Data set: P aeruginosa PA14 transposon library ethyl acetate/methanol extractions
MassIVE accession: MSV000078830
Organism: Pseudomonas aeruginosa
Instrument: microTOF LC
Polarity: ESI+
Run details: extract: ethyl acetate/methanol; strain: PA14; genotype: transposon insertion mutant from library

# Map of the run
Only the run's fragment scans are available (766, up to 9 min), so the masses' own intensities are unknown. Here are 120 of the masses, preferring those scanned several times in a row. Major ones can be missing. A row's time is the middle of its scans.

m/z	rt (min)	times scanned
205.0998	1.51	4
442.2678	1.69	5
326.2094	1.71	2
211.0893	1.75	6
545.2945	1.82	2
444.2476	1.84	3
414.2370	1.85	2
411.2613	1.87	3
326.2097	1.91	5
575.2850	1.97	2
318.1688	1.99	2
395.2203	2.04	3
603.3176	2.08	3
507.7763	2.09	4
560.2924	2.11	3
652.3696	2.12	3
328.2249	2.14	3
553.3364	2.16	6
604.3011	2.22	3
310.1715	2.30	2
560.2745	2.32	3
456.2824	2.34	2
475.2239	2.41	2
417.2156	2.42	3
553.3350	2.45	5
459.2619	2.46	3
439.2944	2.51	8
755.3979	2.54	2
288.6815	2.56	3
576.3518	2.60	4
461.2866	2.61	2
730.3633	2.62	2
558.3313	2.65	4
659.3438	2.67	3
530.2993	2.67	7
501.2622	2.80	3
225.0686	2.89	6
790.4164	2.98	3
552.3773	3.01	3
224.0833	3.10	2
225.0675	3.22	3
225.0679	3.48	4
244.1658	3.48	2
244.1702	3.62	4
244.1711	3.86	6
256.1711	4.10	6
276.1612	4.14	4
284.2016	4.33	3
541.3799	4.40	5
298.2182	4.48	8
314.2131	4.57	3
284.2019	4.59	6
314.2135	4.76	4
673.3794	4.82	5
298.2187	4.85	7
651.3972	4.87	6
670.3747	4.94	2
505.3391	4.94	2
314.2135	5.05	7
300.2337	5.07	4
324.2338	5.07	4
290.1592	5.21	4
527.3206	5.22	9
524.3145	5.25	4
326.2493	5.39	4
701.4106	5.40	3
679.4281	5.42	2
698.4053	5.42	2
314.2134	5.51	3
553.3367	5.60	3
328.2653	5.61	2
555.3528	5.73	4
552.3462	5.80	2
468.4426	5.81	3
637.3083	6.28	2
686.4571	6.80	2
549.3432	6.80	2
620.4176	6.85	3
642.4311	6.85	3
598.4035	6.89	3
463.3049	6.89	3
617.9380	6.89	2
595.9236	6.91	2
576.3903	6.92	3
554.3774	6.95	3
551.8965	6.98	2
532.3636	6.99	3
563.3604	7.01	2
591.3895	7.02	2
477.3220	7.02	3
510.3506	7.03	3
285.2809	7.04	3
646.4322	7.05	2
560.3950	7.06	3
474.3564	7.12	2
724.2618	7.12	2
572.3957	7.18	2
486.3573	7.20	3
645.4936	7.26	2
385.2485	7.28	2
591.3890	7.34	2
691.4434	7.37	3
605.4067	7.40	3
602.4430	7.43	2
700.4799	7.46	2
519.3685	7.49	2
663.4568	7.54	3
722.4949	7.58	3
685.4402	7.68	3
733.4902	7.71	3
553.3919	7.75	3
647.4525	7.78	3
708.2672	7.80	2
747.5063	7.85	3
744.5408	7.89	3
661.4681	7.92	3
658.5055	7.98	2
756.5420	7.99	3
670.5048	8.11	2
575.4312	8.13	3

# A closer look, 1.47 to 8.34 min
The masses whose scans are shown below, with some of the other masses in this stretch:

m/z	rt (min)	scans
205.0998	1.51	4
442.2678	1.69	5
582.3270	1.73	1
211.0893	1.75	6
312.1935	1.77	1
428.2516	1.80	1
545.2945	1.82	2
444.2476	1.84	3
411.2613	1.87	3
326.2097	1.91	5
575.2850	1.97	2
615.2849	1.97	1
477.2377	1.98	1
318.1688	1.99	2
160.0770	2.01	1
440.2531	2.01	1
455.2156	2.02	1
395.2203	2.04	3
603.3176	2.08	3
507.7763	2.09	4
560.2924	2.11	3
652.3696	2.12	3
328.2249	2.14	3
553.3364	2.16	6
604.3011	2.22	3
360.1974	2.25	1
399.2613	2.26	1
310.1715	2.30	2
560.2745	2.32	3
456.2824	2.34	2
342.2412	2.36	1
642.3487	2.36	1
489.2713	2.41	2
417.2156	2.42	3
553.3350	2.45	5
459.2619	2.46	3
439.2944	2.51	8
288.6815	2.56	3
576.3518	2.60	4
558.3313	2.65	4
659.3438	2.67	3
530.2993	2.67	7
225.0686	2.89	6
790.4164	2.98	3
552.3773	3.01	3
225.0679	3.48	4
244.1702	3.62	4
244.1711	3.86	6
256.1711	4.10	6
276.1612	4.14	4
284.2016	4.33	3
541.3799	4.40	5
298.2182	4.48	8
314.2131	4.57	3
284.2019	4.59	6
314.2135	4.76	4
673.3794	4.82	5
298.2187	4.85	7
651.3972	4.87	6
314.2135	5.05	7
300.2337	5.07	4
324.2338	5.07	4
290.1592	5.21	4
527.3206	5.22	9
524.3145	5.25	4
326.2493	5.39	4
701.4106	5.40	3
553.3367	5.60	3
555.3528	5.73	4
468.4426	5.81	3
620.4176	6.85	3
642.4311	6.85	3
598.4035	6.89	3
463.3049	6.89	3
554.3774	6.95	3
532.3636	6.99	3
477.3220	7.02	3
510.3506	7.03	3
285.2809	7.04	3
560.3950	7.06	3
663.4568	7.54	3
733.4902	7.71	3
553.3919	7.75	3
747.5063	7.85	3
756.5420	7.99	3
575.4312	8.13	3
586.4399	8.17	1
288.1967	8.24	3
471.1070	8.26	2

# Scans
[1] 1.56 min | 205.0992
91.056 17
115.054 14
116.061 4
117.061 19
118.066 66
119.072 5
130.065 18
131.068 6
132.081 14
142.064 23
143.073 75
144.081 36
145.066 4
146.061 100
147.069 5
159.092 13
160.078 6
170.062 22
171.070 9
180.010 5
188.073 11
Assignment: [M+H]+ of C11H12N2O2, probably Tryptophan, NC(Cc1c[nH]c2ccccc12)C(=O)O. (p = 0.71). Class: Indoles and derivatives.
Peak formulas, by exact mass:
- m/z 91.056 C7H7+
- m/z 115.054 C9H7+ loss of C2H6N2O2
- m/z 118.066 C8H8N+ (piece *c1c[nH]c2ccccc12)
- m/z 130.065 C9H8N+ indolylmethyl (quinolinium)
- m/z 132.081 C9H10N+ (piece *Cc1c[nH]c2ccccc12)
- m/z 142.064 C10H8N+ loss of CH5NO2
- m/z 144.081 C10H10N+ loss of CH3NO2
- m/z 145.066 C10H9O+ loss of CH4N2O
- m/z 146.061 C9H8NO+ loss of C2H5NO
- m/z 159.092 C10H11N2+ tryptophan immonium
Possible structures for C11H12N2O2 [M+H]+ (probability):
- Tryptophan, NC(Cc1c[nH]c2ccccc12)C(=O)O 0.71
- not listed 0.29

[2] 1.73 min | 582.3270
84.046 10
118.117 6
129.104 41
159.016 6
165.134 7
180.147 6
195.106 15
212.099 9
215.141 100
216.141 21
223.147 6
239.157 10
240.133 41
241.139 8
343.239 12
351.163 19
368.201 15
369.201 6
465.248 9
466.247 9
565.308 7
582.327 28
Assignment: Likely formula C26H43N7O8 ([M+H]+, ion C26H44N7O8+). (p = 0.90). Class: Polypeptides. This scan alone may not settle the call.
Peak formulas, by exact mass:
- m/z 84.046 C4H6NO+
- m/z 129.104 C6H13N2O+
- m/z 165.134 C5H17N4O2+
- m/z 180.147 C5H18N5O2+
- m/z 223.147 C17H19+
- m/z 239.157 C9H23N2O5+
- m/z 343.239 C21H31N2O2+
- m/z 582.327 C26H44N7O8+ precursor
Possible structures for C26H43N7O8 [M+H]+ (probability):
- CC(C)C(NC(=O)C1CCCN1C(=O)C(CCCCN)NC(=O)C(CCC(N)=O)NC(=O)C1CCC(=O)N1)C(=O)O (in silico) 0.14
- not listed 0.86

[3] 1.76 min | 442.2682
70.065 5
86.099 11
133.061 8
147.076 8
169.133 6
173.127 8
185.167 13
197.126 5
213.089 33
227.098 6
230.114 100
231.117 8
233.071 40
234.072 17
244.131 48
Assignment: Likely formula C20H35N5O6 ([M+H]+, ion C20H36N5O6+). (p = 0.82).
Peak formulas, by exact mass:
- m/z 70.065 C4H8N+
- m/z 133.061 C4H9N2O3+
- m/z 147.076 C5H11N2O3+
- m/z 169.133 C9H17N2O+
- m/z 173.127 C8H17N2O2+
- m/z 185.167 C10H21N2O+
- m/z 227.098 C5H15N4O6+
- m/z 230.114 C9H16N3O4+
- m/z 233.071 C15H9N2O+
- m/z 244.131 C10H18N3O4+
Possible structures for C20H35N5O6 [M+H]+ (probability):
- CCC(C)C(N)C(=O)NC(C(=O)N1CCCC1C(=O)NC(CC(N)=O)C(=O)O)C(C)C (in silico) 0.06
- CC(C)CC(N)C(=O)NC(C(=O)N1CCCC1C(=O)NC(CC(N)=O)C(=O)O)C(C)C (in silico) 0.04
- not listed 0.90

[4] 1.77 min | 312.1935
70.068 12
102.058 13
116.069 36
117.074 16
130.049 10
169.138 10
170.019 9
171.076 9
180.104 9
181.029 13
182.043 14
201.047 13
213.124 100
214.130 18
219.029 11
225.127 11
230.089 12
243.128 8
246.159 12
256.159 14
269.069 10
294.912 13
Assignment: [M+H]+ of C15H25N3O4; a weak lead is Val-pro-pro, CC(C)C(N)C(=O)N1CCCC1C(=O)N1CCCC1C(=O)O or something close to it. This scan alone may not settle the call. (p = 0.66).
Peak formulas, by exact mass:
- m/z 116.069 C5H10NO2+
- m/z 130.049 C5H8NO3+
- m/z 170.019 C5H4N3O4+
- m/z 171.076 C7H11N2O3+
- m/z 182.043 C8H8NO4+
- m/z 213.124 C10H17N2O3+ loss of C5H9NO
- m/z 246.159 C14H20N3O+
Possible structures for C15H25N3O4 [M+H]+ (probability):
- Val-pro-pro, CC(C)C(N)C(=O)N1CCCC1C(=O)N1CCCC1C(=O)O 0.32
- CCCC(N)C(=O)N1CCCC1C(=O)N1CCCC1C(=O)O (in silico) 0.03
- not listed 0.65

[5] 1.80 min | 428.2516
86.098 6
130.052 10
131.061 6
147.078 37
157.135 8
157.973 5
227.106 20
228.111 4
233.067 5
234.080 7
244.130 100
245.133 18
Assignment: Best ion formula, uncertain: C19H34N5O6+. (p = 0.62).
Peak formulas, by exact mass:
- m/z 86.098 C5H12N+
- m/z 131.061 C8H7N2+
- m/z 147.078 C5H11N2O3+
- m/z 157.135 C8H17N2O+
- m/z 157.973 C4NO6+
- m/z 227.106 C15H15O2+
- m/z 233.067 C10H9N4O3+
- m/z 234.080 C13H8N5+
- m/z 244.130 C10H18N3O4+
Possible structures for C19H33N5O6 [M+H]+ (probability):
- CCC(C)C(NC(=O)C(C)N)C(=O)N1CCCC1C(=O)NC(CCC(N)=O)C(=O)O (in silico) 0.09
- CC(C)CC(NC(=O)C(C)N)C(=O)N1CCCC1C(=O)NC(CCC(N)=O)C(=O)O (in silico) 0.04
- not listed 0.87

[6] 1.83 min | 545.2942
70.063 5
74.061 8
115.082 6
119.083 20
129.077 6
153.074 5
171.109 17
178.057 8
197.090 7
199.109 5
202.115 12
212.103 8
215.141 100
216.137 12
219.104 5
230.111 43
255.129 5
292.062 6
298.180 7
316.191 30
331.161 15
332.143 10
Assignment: Likely formula C23H40N6O9 ([M+H]+, ion C23H41N6O9+). (p = 0.89). Class: Carboxylic acids and derivatives. This scan alone may not settle the call.
Peak formulas, by exact mass:
- m/z 74.061 C3H8NO+
- m/z 129.077 C4H9N4O+
- m/z 199.109 C9H15N2O3+
- m/z 212.103 C9H14N3O3+
- m/z 216.137 C14H18NO+
- m/z 255.129 C7H19N4O6+
- m/z 298.180 C19H24NO2+
- m/z 316.191 C19H26NO3+
- m/z 331.161 C13H23N4O6+
Possible structures for C23H40N6O9 [M+H]+ (probability):
- CC(C)C(NC(=O)C1CCCN1C(=O)C(NC(=O)C(CCC(N)=O)NC(=O)C(N)C(C)O)C(C)O)C(=O)O (in silico) 0.15
- not listed 0.85

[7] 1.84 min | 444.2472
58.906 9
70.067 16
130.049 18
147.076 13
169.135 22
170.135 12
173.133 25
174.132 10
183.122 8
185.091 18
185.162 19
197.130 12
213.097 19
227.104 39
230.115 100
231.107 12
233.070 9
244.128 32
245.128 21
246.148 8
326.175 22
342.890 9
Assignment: Likely formula C19H33N5O7 ([M+H]+, ion C19H34N5O7+). This scan alone may not settle the call. (p = 0.81).
Peak formulas, by exact mass:
- m/z 70.067 C4H8N+
- m/z 130.049 C5H8NO3+
- m/z 147.076 C5H11N2O3+
- m/z 169.135 C9H17N2O+
- m/z 173.133 C13H17+
- m/z 185.091 C8H13N2O3+
- m/z 197.130 C10H17N2O2+
- m/z 227.104 C10H15N2O4+
- m/z 231.107 C8H15N4O4+
- m/z 233.070 C15H9N2O+
- m/z 244.128 C10H18N3O4+
- m/z 246.148 C15H20NO2+

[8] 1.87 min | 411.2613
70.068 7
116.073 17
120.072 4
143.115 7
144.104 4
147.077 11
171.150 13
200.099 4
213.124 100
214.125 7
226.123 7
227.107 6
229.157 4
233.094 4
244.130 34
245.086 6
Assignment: [M+H]+ of C20H34N4O5; a weak lead is CC(C)C(N)C(=O)NC(C(=O)N1CCCC1C(=O)N1CCCC1C(=O)O)C(C)C or something close to it. (p = 0.66). Class: Polypeptides.
Peak formulas, by exact mass:
- m/z 144.104 C7H14NO2+
- m/z 147.077 C5H11N2O3+
- m/z 171.150 C9H19N2O+
- m/z 213.124 C10H17N2O3+
- m/z 214.125 C14H16NO+
- m/z 226.123 C15H16NO+
- m/z 244.130 C10H18N3O4+
- m/z 245.086 C8H13N4O5+

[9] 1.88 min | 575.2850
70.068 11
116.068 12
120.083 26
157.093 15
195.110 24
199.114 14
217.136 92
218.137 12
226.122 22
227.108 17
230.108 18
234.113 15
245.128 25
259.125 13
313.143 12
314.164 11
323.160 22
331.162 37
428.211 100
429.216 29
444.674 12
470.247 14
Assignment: [M+H]+ of C27H38N6O8; a weak lead is NC(=O)CCC(NC(=O)C1CCCN1C(=O)C1CCCN1C(=O)C(N)Cc1ccccc1)C(=O)NC(CO)C(=O)O or something close to it. (p = 0.69). Class: Polypeptides. This scan alone may not settle the call.
Peak formulas, by exact mass:
- m/z 120.083 C8H10N+
- m/z 217.136 C13H17N2O+
- m/z 226.122 C15H16NO+
- m/z 234.113 C13H16NO3+
- m/z 245.128 C14H17N2O2+
- m/z 470.247 C22H36N3O8+

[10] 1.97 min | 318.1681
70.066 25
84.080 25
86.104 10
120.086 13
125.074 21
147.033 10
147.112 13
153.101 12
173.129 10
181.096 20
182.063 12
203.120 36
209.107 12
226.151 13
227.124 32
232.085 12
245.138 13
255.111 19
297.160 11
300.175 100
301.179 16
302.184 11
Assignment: Best ion formula, uncertain: C18H24NO4+. This scan alone may not settle the call. Much of the strong signal is not assigned to this ion.

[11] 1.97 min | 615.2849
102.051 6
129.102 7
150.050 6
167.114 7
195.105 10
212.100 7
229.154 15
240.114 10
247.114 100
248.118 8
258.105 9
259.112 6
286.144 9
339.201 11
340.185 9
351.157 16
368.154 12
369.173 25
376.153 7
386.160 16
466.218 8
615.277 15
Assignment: Likely formula C26H42N6O9S ([M+H]+, ion C26H43N6O9S+). (p = 0.89). Class: Polypeptides. This scan alone may not settle the call.
Peak formulas, by exact mass:
- m/z 129.102 C6H13N2O+
- m/z 150.050 C3H8N3O4+
- m/z 167.114 C4H15N4O3+
- m/z 195.105 C8H19O3S+
- m/z 229.154 C11H21N2O3+
- m/z 615.277 C26H43N6O9S+ precursor
Possible structures for C26H42N6O9S [M+H]+ (probability):
- CSCCC(NC(=O)C1CCCN1C(=O)C(CCC(=O)O)NC(=O)C(CCCCN)NC(=O)C1CCC(=O)N1)C(=O)O (in silico) 0.19
- not listed 0.81

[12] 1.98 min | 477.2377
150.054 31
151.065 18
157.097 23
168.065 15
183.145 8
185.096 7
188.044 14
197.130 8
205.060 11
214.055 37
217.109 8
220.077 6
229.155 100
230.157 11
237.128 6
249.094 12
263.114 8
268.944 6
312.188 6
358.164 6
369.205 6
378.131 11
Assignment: Likely formula C20H36N4O7S ([M+H]+, ion C20H37N4O7S+). This scan alone may not settle the call. (p = 0.81).
Peak formulas, by exact mass:
- m/z 150.054 C8H8NO2+
- m/z 157.097 C7H13N2O2+
- m/z 168.065 C8H10NO3+
- m/z 185.096 C13H13O+
- m/z 188.044 C9H6N3O2+
- m/z 205.060 C10H9N2O3+
- m/z 214.055 C9H12NO3S+
- m/z 229.155 C11H21N2O3+
- m/z 263.114 C11H19O7+
- m/z 378.131 C14H24N3O7S+ loss of C6H13N
Possible structures for C20H36N4O7S [M+H]+ (probability):
- CCC(C)C(NC(=O)C1CCCN1C(=O)C(CCS(C)=O)NC(=O)C(N)C(C)O)C(=O)O (in silico) 0.07
- CC(C)CC(NC(=O)C1CCCN1C(=O)C(CCS(C)=O)NC(=O)C(N)C(C)O)C(=O)O (in silico) 0.03
- not listed 0.90

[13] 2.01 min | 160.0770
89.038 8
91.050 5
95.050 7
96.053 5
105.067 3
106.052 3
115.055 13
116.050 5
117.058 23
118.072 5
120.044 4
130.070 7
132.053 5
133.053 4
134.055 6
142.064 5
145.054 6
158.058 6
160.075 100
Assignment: Best ion formula, uncertain: C10H10NO+. (p = 0.86).
Peak formulas, by exact mass:
- m/z 89.038 C7H5+ loss of C3H5NO
- m/z 95.050 C6H7O+ loss of C4H3N
- m/z 115.055 C9H7+ loss of CH3NO
- m/z 116.050 C8H6N+ loss of C2H4O
- m/z 120.044 C7H6NO+ loss of C3H4
- m/z 142.064 C10H8N+ loss of H2O
- m/z 160.075 C10H10NO+ precursor

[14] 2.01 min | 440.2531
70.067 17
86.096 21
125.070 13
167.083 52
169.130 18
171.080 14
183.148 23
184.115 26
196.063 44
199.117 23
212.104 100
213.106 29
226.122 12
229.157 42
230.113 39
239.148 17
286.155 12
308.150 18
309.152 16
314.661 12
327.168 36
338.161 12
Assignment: Likely formula C20H33N5O6 ([M+H]+, ion C20H34N5O6+). This scan alone may not settle the call. (p = 0.89).
Peak formulas, by exact mass:
- m/z 86.096 C5H12N+
- m/z 125.070 C6H9N2O+
- m/z 167.083 C8H11N2O2+
- m/z 171.080 C12H11O+
- m/z 183.148 C10H19N2O+
- m/z 196.063 C10H6N5+
- m/z 199.117 C8H15N4O2+
- m/z 212.104 C9H14N3O3+
- m/z 226.122 C15H16NO+
- m/z 230.113 C9H16N3O4+
- m/z 309.152 C14H21N4O4+
Possible structures for C20H33N5O6 [M+H]+ (probability):
- CCC(C)C(N)C(=O)N1CCCC1C(=O)NC(CC(N)=O)C(=O)N1CCCC1C(=O)O (in silico) 0.05
- CC(C)CC(N)C(=O)N1CCCC1C(=O)NC(CC(N)=O)C(=O)N1CCCC1C(=O)O (in silico) 0.05
- not listed 0.90

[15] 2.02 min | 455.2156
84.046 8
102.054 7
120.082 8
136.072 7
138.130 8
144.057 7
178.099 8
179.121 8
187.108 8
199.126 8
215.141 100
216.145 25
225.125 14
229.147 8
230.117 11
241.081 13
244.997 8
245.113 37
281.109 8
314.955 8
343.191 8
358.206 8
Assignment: Likely formula C20H30N4O8 ([M+H]+, ion C20H31N4O8+). (p = 0.90). Class: Polypeptides. This scan alone may not settle the call.
Peak formulas, by exact mass:
- m/z 84.046 C4H6NO+
- m/z 102.054 C4H8NO2+
- m/z 120.082 C8H10N+
- m/z 136.072 C3H10N3O3+
- m/z 187.108 C8H15N2O3+
- m/z 229.147 C13H17N4+
- m/z 230.117 C14H16NO2+
- m/z 241.081 C10H13N2O5+
- m/z 245.113 C10H17N2O5+
- m/z 281.109 C8H17N4O7+
Possible structures for C20H30N4O8 [M+H]+ (probability):
- CC(C)C(NC(=O)C1CCCN1C(=O)C(CCC(=O)O)NC(=O)C1CCC(=O)N1)C(=O)O (in silico) 0.18
- not listed 0.82

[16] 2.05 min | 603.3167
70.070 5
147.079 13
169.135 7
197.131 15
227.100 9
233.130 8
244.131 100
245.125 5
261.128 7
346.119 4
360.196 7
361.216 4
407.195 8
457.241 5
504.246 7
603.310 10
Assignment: [M+H]+ of C29H42N6O8; a weak lead is CC(C)C(N)C(=O)N1CCCC1C(=O)NC(Cc1ccc(O)cc1)C(=O)N1CCCC1C(=O)NC(CCC(N)=O)C(=O)O or something close to it. This scan alone may not settle the call. (p = 0.51).
Peak formulas, by exact mass:
- m/z 169.135 C9H17N2O+
- m/z 197.131 C15H17+
- m/z 245.125 C9H17N4O4+
- m/z 504.246 C24H34N5O7+ loss of C5H9NO
- m/z 603.310 C29H43N6O8+ precursor

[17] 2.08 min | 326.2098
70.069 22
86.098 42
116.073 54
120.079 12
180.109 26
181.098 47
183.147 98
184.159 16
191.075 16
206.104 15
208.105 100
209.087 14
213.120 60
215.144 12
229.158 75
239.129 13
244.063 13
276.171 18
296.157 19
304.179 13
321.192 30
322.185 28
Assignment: Best ion formula, uncertain: C16H28N3O4+. This scan alone may not settle the call. Much of the strong signal is not assigned to this ion.

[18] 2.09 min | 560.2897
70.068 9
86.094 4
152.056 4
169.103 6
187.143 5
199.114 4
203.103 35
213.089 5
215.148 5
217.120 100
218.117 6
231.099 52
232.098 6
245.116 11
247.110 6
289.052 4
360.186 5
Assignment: Likely formula C24H41N5O10 ([M+H]+, ion C24H42N5O10+). (p = 0.89). Class: Polypeptides.
Peak formulas, by exact mass:
- m/z 169.103 C13H13+
- m/z 187.143 C9H19N2O2+
- m/z 203.103 C8H15N2O4+
- m/z 215.148 C9H19N4O2+
- m/z 217.120 C9H17N2O4+
- m/z 218.117 C13H16NO2+
- m/z 231.099 C9H15N2O5+
- m/z 232.098 C13H14NO3+
- m/z 245.116 C15H17O3+
Possible structures for C24H41N5O10 [M+H]+ (probability):
- CCC(C)C(NC(=O)C(CCC(=O)O)NC(=O)C(N)C(C)O)C(=O)N1CCCC1C(=O)NC(C(=O)O)C(C)O (in silico) 0.10
- CC(C)CC(NC(=O)C(CCC(=O)O)NC(=O)C(N)C(C)O)C(=O)N1CCCC1C(=O)NC(C(=O)O)C(C)O (in silico) 0.05
- not listed 0.85

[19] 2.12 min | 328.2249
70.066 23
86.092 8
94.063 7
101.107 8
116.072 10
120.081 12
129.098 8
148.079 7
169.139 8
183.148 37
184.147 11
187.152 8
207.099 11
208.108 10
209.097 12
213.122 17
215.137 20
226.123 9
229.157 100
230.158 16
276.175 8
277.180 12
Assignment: Best ion formula, uncertain: C16H30N3O4+. (p = 0.64).
Peak formulas, by exact mass:
- m/z 70.066 C4H8N+
- m/z 101.107 C5H13N2+
- m/z 116.072 C5H10NO2+
- m/z 120.081 C8H10N+
- m/z 183.148 C10H19N2O+
- m/z 213.122 C10H17N2O3+
- m/z 215.137 C10H19N2O3+
Possible structures for C16H29N3O4 [M+H]+ (probability):
- Diprotin B, CC(C)CC(NC(=O)C1CCCN1C(=O)C(N)C(C)C)C(=O)O 0.22
- CCC(C)C(NC(=O)C1CCCN1C(=O)C(N)C(C)C)C(=O)O 0.15
- Ile-Pro-Val, CCC(C)C(N)C(=O)N1CCCC1C(=O)NC(C(=O)O)C(C)C 0.08
- not listed 0.55

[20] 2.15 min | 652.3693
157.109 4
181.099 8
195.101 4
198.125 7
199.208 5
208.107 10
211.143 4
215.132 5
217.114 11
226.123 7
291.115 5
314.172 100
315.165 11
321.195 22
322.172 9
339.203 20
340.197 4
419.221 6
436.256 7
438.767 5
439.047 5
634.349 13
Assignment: Likely formula C30H49N7O9 ([M+H]+, ion C30H50N7O9+). (p = 0.84). Class: Polypeptides. This scan alone may not settle the call.
Peak formulas, by exact mass:
- m/z 157.109 C6H13N4O+
- m/z 181.099 C14H13+
- m/z 198.125 C9H16N3O2+
- m/z 199.208 C13H27O+
- m/z 208.107 C10H14N3O2+
- m/z 226.123 C15H16NO+
- m/z 322.172 C11H24N5O6+
- m/z 634.349 C30H48N7O8+ loss of H2O
Possible structures for C30H49N7O9 [M+H]+ (probability):
- CC(C)CC(NC(=O)C1CCCN1C(=O)C(N)CCC(N)=O)C(=O)N1CCCC1C(=O)N1CCCC1C(=O)NC(C(=O)O)C(C)O (in silico) 0.11
- not listed 0.89

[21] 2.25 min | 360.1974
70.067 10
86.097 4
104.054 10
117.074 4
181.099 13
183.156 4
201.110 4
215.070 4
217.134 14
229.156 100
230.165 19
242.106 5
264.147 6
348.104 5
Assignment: Best ion formula, uncertain: C16H30N3O4S+. (p = 0.58).
Peak formulas, by exact mass:
- m/z 70.067 C4H8N+
- m/z 86.097 C5H12N+
- m/z 104.054 C4H10NS+
- m/z 117.074 C6H13S+
- m/z 229.156 C11H21N2O3+
- m/z 230.165 C14H20N3+
Possible structures for C16H29N3O4S [M+H]+ (probability):
- Met-Pro-Ile, CCC(C)C(NC(=O)C1CCCN1C(=O)C(N)CCSC)C(=O)O 0.39
- Met-Pro-Leu, CSCCC(N)C(=O)N1CCCC1C(=O)NC(CC(C)C)C(=O)O 0.04
- not listed 0.57

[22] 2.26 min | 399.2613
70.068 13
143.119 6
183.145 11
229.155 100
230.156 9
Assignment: Likely formula C19H34N4O5 ([M+H]+, ion C19H35N4O5+). (p = 0.80).
Peak formulas, by exact mass:
- m/z 143.119 C7H15N2O+
- m/z 229.155 C11H21N2O3+
Possible structures for C19H34N4O5 [M+H]+ (probability):
- CCC(C)C(NC(=O)C1CCCN1C(=O)C(NC(=O)C(C)N)C(C)C)C(=O)O 0.19
- not listed 0.81

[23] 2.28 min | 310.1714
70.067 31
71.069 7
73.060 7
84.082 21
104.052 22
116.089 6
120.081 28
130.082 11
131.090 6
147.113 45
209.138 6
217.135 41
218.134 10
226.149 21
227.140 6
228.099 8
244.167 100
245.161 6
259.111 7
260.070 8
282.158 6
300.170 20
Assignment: Best ion formula, uncertain: C19H21FN3+. This scan alone may not settle the call. Much of the strong signal is not assigned to this ion.

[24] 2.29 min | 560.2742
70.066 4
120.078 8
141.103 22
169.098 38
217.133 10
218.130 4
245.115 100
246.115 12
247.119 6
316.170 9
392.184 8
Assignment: Likely CC(N)C(=O)N1CCCC1C(=O)NC(Cc1ccccc1)C(=O)N1CCCC1C(=O)NC(CCC(=O)O)C(=O)O or a close isomer (C27H37N5O8, [M+H]+). (p = 0.76). Class: Polypeptides.
Peak formulas, by exact mass:
- m/z 70.066 C4H8N+
- m/z 141.103 C7H13N2O+
- m/z 169.098 C8H13N2O2+
- m/z 217.133 C13H17N2O+
- m/z 218.130 C12H16N3O+

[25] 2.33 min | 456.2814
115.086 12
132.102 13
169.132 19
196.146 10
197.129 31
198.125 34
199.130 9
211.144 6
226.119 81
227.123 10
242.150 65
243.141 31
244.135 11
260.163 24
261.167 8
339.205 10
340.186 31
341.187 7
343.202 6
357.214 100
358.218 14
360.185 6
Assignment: Likely formula C21H37N5O6 ([M+H]+, ion C21H38N5O6+). This scan alone may not settle the call. (p = 0.81).
Peak formulas, by exact mass:
- m/z 115.086 C5H11N2O+
- m/z 132.102 C6H14NO2+
- m/z 197.129 C10H17N2O2+
- m/z 198.125 C9H16N3O2+
- m/z 211.144 C11H19N2O2+
- m/z 226.119 C10H16N3O3+
- m/z 242.150 C11H20N3O3+
- m/z 244.135 C15H18NO2+
- m/z 339.205 C16H27N4O4+
- m/z 340.186 C16H26N3O5+
- m/z 343.202 C20H27N2O3+
- m/z 357.214 C16H29N4O5+ loss of C5H9NO
- m/z 360.185 C14H26N5O6+ loss of C7H12
Possible structures for C21H37N5O6 [M+H]+ (probability):
- CC(C)CC(NC(=O)C(CCC(N)=O)NC(=O)C1CCCN1C(=O)C(N)C(C)C)C(=O)O (in silico) 0.06
- CCC(C)C(NC(=O)C(CCC(N)=O)NC(=O)C1CCCN1C(=O)C(N)C(C)C)C(=O)O (in silico) 0.04
- not listed 0.90

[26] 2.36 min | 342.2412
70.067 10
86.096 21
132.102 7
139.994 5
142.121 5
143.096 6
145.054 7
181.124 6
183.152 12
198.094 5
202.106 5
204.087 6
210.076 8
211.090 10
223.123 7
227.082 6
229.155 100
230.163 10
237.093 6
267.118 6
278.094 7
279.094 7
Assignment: Best ion formula, uncertain: C17H32N3O4+. (p = 0.57).
Peak formulas, by exact mass:
- m/z 86.096 C5H12N+
- m/z 132.102 C6H14NO2+
- m/z 142.121 C8H16NO+
- m/z 181.124 C11H17O2+
- m/z 202.106 C9H16NO4+
- m/z 229.155 C11H21N2O3+

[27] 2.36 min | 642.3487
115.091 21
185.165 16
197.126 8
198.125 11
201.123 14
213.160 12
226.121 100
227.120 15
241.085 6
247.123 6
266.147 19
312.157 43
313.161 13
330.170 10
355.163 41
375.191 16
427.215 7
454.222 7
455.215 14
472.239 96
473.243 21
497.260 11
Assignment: Best ion formula, uncertain: C28H48N7O10+. This scan alone may not settle the call. (p = 0.74).
Peak formulas, by exact mass:
- m/z 185.165 C10H21N2O+
- m/z 201.123 C9H17N2O3+
- m/z 213.160 C11H21N2O2+
- m/z 227.120 C14H15N2O+
- m/z 247.123 C17H15N2+

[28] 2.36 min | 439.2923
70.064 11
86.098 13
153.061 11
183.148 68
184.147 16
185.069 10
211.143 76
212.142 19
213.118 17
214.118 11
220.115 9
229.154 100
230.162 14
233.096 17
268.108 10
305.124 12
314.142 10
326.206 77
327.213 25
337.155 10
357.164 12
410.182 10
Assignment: Likely formula C22H38N4O5 ([M+H]+, ion C22H39N4O5+). (p = 0.88). Class: Polypeptides. This scan alone may not settle the call.
Peak formulas, by exact mass:
- m/z 70.064 C4H8N+
- m/z 86.098 C5H12N+
- m/z 183.148 C10H19N2O+
- m/z 185.069 C11H9N2O+
- m/z 211.143 C11H19N2O2+
- m/z 213.118 C5H17N4O5+
- m/z 214.118 C9H16N3O3+
- m/z 229.154 C11H21N2O3+
- m/z 233.096 C17H13O+
- m/z 326.206 C16H28N3O4+
- m/z 327.213 C18H31O5+
Possible structures for C22H38N4O5 [M+H]+ (probability):
- CCC(C)C(N)C(=O)N1CCCC1C(=O)NC(CC(C)C)C(=O)N1CCCC1C(=O)O (in silico) 0.06
- CC(C)CC(N)C(=O)N1CCCC1C(=O)NC(CC(C)C)C(=O)N1CCCC1C(=O)O (in silico) 0.05
- CCC(C)C(NC(=O)C1CCCN1C(=O)C(N)CC(C)C)C(=O)N1CCCC1C(=O)O (in silico) 0.03
- not listed 0.86

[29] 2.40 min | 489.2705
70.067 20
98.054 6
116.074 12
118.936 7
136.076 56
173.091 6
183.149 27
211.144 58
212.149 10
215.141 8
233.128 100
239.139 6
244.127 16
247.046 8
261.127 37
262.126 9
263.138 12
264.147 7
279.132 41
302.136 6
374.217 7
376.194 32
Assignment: [M+H]+ of C25H36N4O6; a weak lead is CC(C)CC(N)C(=O)N1CCCC1C(=O)NC(Cc1ccc(O)cc1)C(=O)N1CCCC1C(=O)O or something close to it. (p = 0.52). Class: Polypeptides.
Peak formulas, by exact mass:
- m/z 70.067 C4H8N+
- m/z 136.076 C8H10NO+
- m/z 173.091 C7H13N2O3+
- m/z 183.149 C10H19N2O+
- m/z 211.144 C11H19N2O2+
- m/z 233.128 C13H17N2O2+
- m/z 239.139 C12H19N2O3+
- m/z 244.127 C10H18N3O4+
- m/z 247.046 C10H7N4O4+
- m/z 261.127 C19H17O+
- m/z 263.138 C14H19N2O3+
- m/z 376.194 C24H26NO3+
Possible structures for C25H36N4O6 [M+H]+ (probability):
- CC(C)CC(N)C(=O)N1CCCC1C(=O)NC(Cc1ccc(O)cc1)C(=O)N1CCCC1C(=O)O 0.34
- CCC(C)C(N)C(=O)N1CCCC1C(=O)NC(Cc1ccc(O)cc1)C(=O)N1CCCC1C(=O)O (in silico) 0.06
- not listed 0.60

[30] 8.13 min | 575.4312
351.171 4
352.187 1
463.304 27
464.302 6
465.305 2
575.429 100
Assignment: Likely formula C33H60O6 ([M+Na]+, ion C33H60NaO6+). This scan alone may not settle the call. (p = 0.72).
Peak formulas, by exact mass:
- m/z 463.304 C25H44NaO6+
- m/z 575.429 C33H60NaO6+ precursor
Possible structures for C33H60O6 [M+Na]+ (probability):
- tris(2-ethylhexyl) cyclohexane-1,2,4-tricarboxylate, CCCCC(CC)COC(=O)C1CCC(C(=O)OCC(CC)CCCC)C(C(=O)OCC(CC)CCCC)C1 0.22
- tris(2-ethylhexyl) cyclohexane-1,3,5-tricarboxylate, CCCCC(CC)COC(=O)C1CC(C(=O)OCC(CC)CCCC)CC(C(=O)OCC(CC)CCCC)C1 0.07
- tris(2-ethylhexyl) cyclohexane-1,2,3-tricarboxylate, CCCCC(CC)COC(=O)C1CCCC(C(=O)OCC(CC)CCCC)C1C(=O)OCC(CC)CCCC 0.03
- not listed 0.68

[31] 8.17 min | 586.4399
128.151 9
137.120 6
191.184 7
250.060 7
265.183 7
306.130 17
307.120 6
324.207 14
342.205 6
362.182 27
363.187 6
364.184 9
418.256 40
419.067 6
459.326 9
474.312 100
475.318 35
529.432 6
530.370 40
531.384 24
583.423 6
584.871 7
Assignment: Likely formula C36H60NO3P ([M+H]+, ion C36H61NO3P+). (p = 0.79). Class: Benzene and substituted derivatives.
Peak formulas, by exact mass:
- m/z 250.060 C12H13NO3P+
- m/z 474.312 C28H45NO3P+
- m/z 530.370 C32H53NO3P+ loss of C4H8
Possible structures for C36H60NO3P [M+H]+ (probability):
- CCCCN(CCCC)P(=O)(Oc1ccc(C(C)(C)C)cc1C(C)(C)C)Oc1ccc(C(C)(C)C)cc1C(C)(C)C (in silico) 0.11
- CC(C)(C)c1cc(C(C)(C)C)c(OP(N)(=O)Oc2c(C(C)(C)C)cc(C(C)(C)C)cc2C(C)(C)C)c(C(C)(C)C)c1 (in silico) 0.03
- not listed 0.86

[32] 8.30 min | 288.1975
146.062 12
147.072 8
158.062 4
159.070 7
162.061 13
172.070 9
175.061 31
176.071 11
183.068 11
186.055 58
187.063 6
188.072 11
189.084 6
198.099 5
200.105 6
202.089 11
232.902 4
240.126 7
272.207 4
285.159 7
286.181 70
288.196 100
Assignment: Likely calcium adduct ion: CaC17H30N+. (p = 0.56)

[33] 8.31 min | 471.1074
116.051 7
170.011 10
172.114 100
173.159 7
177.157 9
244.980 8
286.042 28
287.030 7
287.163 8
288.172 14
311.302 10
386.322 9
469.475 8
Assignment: Best ion formula, uncertain: C26H16N4NaO4+. This ion alone may not settle the call.

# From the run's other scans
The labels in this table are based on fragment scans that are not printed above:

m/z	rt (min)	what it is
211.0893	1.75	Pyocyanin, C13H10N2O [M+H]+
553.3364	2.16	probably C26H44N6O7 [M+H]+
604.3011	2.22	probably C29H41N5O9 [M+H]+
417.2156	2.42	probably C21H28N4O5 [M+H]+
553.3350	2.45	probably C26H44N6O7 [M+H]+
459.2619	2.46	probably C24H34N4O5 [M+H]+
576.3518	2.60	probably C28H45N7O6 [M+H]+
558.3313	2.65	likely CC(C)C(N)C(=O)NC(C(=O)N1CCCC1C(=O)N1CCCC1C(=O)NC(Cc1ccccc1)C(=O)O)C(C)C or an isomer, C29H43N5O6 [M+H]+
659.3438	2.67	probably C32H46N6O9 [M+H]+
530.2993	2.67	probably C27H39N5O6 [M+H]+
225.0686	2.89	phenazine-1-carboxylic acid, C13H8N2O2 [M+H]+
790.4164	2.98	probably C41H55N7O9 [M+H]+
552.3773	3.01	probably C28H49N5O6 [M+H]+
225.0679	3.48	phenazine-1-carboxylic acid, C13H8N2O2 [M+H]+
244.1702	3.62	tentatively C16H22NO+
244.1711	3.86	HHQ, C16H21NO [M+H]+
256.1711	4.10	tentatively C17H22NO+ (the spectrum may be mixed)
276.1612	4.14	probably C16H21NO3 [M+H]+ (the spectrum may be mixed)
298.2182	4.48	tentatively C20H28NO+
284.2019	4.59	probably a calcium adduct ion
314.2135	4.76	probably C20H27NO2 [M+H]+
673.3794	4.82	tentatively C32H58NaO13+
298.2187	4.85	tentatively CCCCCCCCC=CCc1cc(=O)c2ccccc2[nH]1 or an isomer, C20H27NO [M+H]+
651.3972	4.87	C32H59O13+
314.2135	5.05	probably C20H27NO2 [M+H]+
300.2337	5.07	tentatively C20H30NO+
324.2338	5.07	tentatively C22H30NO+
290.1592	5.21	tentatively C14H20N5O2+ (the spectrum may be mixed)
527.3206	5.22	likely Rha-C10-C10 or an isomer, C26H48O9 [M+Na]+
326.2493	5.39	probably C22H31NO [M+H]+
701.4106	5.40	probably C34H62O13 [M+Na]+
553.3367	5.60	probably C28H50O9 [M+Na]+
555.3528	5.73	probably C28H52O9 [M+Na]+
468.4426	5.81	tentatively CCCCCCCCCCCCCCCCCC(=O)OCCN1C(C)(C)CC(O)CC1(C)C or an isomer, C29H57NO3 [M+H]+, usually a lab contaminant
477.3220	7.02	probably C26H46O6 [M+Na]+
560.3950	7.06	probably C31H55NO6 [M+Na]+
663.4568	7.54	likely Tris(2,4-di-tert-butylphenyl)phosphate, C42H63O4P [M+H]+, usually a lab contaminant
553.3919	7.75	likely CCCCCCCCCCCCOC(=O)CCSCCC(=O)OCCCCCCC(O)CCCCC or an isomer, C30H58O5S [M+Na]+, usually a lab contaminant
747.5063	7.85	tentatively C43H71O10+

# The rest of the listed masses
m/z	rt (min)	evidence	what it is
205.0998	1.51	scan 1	likely Tryptophan, C11H12N2O2 [M+H]+
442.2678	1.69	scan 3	probably C20H35N5O6 [M+H]+
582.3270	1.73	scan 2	probably C26H43N7O8 [M+H]+
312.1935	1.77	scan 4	tentatively Val-pro-pro or an isomer, C15H25N3O4 [M+H]+
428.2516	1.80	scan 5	tentatively C19H34N5O6+
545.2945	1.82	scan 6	probably C23H40N6O9 [M+H]+
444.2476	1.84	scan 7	probably C19H33N5O7 [M+H]+
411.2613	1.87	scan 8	tentatively CC(C)C(N)C(=O)NC(C(=O)N1CCCC1C(=O)N1CCCC1C(=O)O)C(C)C or an isomer, C20H34N4O5 [M+H]+
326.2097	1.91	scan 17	tentatively C16H28N3O4+ (the spectrum may be mixed)
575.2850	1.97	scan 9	tentatively NC(=O)CCC(NC(=O)C1CCCN1C(=O)C1CCCN1C(=O)C(N)Cc1ccccc1)C(=O)NC(CO)C(=O)O or an isomer, C27H38N6O8 [M+H]+
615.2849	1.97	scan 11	probably C26H42N6O9S [M+H]+
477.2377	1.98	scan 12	probably C20H36N4O7S [M+H]+
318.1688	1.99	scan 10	tentatively C18H24NO4+ (the spectrum may be mixed)
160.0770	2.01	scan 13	tentatively C10H10NO+
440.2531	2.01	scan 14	probably C20H33N5O6 [M+H]+
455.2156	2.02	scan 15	probably C20H30N4O8 [M+H]+
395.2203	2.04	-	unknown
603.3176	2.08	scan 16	tentatively CC(C)C(N)C(=O)N1CCCC1C(=O)NC(Cc1ccc(O)cc1)C(=O)N1CCCC1C(=O)NC(CCC(N)=O)C(=O)O or an isomer, C29H42N6O8 [M+H]+
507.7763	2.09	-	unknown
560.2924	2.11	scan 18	probably C24H41N5O10 [M+H]+
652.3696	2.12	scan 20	probably C30H49N7O9 [M+H]+
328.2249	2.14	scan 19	tentatively C16H30N3O4+
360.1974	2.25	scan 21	tentatively C16H30N3O4S+
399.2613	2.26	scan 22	probably C19H34N4O5 [M+H]+
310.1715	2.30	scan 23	tentatively C19H21FN3+ (the spectrum may be mixed)
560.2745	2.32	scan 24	likely CC(N)C(=O)N1CCCC1C(=O)NC(Cc1ccccc1)C(=O)N1CCCC1C(=O)NC(CCC(=O)O)C(=O)O or an isomer, C27H37N5O8 [M+H]+
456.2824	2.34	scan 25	probably C21H37N5O6 [M+H]+
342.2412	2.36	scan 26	tentatively C17H32N3O4+
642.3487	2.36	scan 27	tentatively C28H48N7O10+
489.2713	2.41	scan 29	tentatively CC(C)CC(N)C(=O)N1CCCC1C(=O)NC(Cc1ccc(O)cc1)C(=O)N1CCCC1C(=O)O or an isomer, C25H36N4O6 [M+H]+
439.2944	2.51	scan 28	probably C22H38N4O5 [M+H]+
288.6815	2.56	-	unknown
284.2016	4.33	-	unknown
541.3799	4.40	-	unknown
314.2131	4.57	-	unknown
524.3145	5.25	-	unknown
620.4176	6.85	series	probably a PEG-type polymer or detergent, in a series with steps of C2H4O
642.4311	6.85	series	probably a PEG-type polymer or detergent, in a series with steps of C2H4O
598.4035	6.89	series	probably a PEG-type polymer or detergent, in a series with steps of C2H4O
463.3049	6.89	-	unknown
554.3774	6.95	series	probably a PEG-type polymer or detergent, in a series with steps of C2H4O
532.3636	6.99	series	probably a PEG-type polymer or detergent, in a series with steps of C2H4O
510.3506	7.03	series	probably a PEG-type polymer or detergent, in a series with steps of C2H4O
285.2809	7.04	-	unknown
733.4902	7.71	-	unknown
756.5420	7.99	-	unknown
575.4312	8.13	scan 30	probably C33H60O6 [M+Na]+
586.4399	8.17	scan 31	probably C36H60NO3P [M+H]+
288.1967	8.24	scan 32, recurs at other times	probably a calcium adduct ion (perhaps background, or a peak's tail)
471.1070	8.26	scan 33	tentatively C26H16N4NaO4+